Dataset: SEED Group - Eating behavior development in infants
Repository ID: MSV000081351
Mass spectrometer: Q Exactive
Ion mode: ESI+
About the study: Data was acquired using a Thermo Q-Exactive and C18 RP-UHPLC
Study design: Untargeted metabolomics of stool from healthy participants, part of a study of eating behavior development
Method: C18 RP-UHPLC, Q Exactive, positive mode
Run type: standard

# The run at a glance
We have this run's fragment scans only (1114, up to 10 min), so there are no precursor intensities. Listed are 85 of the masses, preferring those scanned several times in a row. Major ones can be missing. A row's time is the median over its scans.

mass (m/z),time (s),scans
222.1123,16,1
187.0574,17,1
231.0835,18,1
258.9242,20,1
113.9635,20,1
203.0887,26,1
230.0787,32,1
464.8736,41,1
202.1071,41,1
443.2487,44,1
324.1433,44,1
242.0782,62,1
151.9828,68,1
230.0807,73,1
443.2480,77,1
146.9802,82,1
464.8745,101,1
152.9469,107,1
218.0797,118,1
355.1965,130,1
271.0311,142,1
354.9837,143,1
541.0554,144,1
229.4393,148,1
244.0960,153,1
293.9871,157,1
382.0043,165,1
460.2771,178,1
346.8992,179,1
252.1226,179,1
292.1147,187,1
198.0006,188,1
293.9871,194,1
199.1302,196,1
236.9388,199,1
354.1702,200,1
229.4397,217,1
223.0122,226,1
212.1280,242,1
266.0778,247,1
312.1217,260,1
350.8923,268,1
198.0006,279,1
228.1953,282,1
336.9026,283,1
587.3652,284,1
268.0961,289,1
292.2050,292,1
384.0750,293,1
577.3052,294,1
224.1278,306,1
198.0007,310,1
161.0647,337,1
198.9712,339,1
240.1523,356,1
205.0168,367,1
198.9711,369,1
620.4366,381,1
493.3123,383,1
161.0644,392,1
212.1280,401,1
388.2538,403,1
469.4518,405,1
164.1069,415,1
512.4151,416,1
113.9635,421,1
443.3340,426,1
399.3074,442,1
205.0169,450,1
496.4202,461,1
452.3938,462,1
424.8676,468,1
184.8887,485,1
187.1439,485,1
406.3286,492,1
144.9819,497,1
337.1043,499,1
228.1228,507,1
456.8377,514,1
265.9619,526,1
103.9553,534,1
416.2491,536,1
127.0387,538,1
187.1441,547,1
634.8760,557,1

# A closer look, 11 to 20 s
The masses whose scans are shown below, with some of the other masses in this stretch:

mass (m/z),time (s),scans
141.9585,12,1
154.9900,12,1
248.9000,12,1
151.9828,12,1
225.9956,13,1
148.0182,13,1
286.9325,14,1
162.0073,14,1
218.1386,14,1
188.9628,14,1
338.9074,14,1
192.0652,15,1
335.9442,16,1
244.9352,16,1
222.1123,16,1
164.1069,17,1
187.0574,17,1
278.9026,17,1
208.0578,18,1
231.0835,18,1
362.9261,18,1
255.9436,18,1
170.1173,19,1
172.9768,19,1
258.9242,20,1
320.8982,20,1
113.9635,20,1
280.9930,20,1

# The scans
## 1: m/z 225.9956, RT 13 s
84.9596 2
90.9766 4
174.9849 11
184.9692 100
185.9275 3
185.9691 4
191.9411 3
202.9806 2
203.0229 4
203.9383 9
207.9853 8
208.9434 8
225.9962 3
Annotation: Reads as inorganic or metal-containing ion.

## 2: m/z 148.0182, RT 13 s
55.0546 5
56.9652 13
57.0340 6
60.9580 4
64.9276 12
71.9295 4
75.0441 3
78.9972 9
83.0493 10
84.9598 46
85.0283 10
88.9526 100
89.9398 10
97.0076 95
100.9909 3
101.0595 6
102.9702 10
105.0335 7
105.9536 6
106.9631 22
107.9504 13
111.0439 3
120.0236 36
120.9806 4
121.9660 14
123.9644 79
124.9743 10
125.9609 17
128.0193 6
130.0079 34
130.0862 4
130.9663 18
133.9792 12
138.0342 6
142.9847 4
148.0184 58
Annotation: Losses from the precursor: H2O to 130.0079, CO to 120.0236. Fragments with one fitting formula: 85.0283 C4H5O2+, 83.0493 C5H7O+, 57.0340 C3H5O+, 55.0546 C4H7+.

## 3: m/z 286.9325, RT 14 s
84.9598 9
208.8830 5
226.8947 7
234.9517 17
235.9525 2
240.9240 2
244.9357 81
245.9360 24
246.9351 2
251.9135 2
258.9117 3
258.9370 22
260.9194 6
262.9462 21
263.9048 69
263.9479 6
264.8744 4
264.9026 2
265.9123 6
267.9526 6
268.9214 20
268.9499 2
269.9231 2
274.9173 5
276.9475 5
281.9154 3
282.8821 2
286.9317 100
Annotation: Reads as inorganic or metal-containing ion.

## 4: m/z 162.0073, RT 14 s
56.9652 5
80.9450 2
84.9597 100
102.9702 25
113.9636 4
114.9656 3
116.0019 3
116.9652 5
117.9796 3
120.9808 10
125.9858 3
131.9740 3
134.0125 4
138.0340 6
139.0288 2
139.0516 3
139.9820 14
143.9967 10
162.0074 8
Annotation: Reads as metal adduct ion.

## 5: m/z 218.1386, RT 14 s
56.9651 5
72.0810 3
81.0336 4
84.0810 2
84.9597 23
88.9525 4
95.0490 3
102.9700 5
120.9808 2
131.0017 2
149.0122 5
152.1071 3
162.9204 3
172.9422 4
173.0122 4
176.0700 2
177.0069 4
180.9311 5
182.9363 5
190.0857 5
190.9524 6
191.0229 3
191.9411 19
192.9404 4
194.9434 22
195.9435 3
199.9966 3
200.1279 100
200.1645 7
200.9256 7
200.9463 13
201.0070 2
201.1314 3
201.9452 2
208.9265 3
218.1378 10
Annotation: Best ion formula, uncertain: C10H20NO4+.
Assigned peaks: m/z 200.1279 C10H18NO3+ loss of H2O | m/z 218.1378 precursor

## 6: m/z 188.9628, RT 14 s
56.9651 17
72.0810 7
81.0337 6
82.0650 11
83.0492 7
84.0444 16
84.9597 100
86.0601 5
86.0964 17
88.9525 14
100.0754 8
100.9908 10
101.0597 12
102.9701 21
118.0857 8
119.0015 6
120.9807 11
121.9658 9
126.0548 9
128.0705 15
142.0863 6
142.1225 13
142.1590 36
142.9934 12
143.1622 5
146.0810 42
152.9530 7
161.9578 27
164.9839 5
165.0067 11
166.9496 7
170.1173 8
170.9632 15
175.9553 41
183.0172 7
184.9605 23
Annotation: No annotation.

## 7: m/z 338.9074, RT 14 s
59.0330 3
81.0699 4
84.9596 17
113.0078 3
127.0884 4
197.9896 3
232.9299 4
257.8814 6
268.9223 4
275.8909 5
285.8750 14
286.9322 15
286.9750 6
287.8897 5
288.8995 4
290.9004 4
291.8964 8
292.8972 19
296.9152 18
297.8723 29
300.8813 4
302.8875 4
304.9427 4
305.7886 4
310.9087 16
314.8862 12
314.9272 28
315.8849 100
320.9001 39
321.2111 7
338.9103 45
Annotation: Reads as inorganic or metal-containing ion.

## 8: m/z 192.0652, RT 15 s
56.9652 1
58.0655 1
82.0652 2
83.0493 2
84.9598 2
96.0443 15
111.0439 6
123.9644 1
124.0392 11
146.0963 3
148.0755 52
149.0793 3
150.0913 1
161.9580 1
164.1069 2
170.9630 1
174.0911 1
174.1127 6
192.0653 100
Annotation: Best ion formula, uncertain: C10H10NO3+. This scan alone may not settle the call.
Assigned peaks: m/z 96.0443 C5H6NO+ loss of C5H4O2 | m/z 111.0439 C6H7O2+ loss of C4H3NO | m/z 124.0392 C6H6NO2+ loss of C4H4O | m/z 148.0755 C9H10NO+ loss of CO2 | m/z 192.0653 precursor

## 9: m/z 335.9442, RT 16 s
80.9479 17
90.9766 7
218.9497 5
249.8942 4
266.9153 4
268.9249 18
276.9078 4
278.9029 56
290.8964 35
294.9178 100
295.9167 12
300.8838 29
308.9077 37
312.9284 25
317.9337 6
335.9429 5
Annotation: Reads as inorganic or metal-containing ion.

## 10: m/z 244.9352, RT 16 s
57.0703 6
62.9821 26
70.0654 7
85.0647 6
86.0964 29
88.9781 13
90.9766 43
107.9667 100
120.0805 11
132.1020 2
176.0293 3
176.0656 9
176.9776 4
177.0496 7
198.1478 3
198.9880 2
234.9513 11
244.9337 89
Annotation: Reads as inorganic or metal-containing ion. This scan alone may not settle the call.

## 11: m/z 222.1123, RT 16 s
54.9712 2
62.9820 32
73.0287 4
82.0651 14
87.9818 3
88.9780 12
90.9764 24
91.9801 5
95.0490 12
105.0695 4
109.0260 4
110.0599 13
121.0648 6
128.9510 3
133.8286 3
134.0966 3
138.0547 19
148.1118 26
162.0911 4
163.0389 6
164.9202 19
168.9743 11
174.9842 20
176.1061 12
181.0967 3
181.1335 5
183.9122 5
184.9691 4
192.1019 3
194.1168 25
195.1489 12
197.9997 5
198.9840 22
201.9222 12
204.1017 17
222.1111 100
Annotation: Best ion formula, uncertain: C12H16NO3+.

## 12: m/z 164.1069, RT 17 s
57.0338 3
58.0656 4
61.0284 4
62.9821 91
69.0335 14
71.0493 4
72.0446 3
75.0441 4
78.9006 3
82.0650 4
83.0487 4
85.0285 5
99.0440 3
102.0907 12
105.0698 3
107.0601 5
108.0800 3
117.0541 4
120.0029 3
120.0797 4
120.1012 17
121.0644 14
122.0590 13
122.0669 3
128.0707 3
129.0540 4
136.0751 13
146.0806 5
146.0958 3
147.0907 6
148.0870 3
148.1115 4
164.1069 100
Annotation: C10H14NO+; most likely C10H13NO as [M+H]+. No structure assigned.

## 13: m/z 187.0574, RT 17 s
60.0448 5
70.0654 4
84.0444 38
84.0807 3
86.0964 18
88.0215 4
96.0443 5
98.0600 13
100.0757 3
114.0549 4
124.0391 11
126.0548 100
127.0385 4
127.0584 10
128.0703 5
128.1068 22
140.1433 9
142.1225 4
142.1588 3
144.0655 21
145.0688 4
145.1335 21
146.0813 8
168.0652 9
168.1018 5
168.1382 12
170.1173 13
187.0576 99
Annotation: Fragments with one fitting formula: 84.0444 C4H6NO+.

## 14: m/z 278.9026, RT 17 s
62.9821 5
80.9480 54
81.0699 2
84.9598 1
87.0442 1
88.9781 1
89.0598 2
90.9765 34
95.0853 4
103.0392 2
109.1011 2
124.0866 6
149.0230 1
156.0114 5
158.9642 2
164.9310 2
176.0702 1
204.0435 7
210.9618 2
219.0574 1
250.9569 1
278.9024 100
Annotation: Reads as inorganic or metal-containing ion.

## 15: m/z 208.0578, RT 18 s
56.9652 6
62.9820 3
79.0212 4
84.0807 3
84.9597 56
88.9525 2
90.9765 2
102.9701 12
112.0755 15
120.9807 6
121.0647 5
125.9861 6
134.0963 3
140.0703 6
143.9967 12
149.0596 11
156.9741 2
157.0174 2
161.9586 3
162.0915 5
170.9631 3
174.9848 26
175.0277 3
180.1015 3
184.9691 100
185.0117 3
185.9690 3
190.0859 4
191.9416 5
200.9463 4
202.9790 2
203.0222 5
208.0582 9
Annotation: Composition C8H11NNaO4+; not identified further. This ion alone may not settle the call. Some main peaks are unassigned, so the spectrum may be mixed.

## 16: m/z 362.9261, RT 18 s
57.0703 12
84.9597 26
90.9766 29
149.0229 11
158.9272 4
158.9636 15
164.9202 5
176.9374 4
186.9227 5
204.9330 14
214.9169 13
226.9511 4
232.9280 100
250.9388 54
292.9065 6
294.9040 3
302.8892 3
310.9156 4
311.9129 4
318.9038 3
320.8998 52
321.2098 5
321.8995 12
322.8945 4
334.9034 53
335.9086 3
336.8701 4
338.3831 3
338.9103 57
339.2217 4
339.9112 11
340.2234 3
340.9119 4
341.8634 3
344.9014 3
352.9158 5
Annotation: Reads as salt cluster ion.

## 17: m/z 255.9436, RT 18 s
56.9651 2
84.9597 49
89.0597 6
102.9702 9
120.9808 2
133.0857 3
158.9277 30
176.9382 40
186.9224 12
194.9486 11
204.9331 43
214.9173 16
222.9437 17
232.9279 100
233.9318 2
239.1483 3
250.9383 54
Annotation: Reads as inorganic or metal-containing ion.

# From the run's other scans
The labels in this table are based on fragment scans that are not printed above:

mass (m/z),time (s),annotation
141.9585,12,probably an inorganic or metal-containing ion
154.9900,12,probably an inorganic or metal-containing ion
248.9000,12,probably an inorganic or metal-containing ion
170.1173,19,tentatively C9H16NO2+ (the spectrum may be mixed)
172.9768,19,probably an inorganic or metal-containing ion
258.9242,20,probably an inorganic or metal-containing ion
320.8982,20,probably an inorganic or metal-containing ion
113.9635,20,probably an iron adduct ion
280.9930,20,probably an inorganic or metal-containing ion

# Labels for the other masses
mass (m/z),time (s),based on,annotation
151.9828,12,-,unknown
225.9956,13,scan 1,probably an inorganic or metal-containing ion
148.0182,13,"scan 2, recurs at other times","unknown (perhaps background, or a peak's tail)"
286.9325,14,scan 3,probably an inorganic or metal-containing ion
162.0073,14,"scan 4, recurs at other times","probably a metal adduct ion (perhaps background, or a peak's tail)"
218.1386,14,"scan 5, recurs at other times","tentatively C10H20NO4+ (perhaps background, or a peak's tail)"
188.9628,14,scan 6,unknown
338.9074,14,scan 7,probably an inorganic or metal-containing ion
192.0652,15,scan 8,tentatively C10H10NO3+
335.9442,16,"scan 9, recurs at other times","probably an inorganic or metal-containing ion (perhaps background, or a peak's tail)"
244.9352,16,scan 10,probably an inorganic or metal-containing ion
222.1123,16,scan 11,tentatively C12H16NO3+
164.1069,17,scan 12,probably C10H13NO [M+H]+
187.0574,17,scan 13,unknown
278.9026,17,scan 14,probably an inorganic or metal-containing ion
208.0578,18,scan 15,probably C8H11NNaO4+ (the spectrum may be mixed)
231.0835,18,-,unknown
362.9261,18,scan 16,probably a salt cluster ion
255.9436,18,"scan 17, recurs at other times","probably an inorganic or metal-containing ion (perhaps background, or a peak's tail)"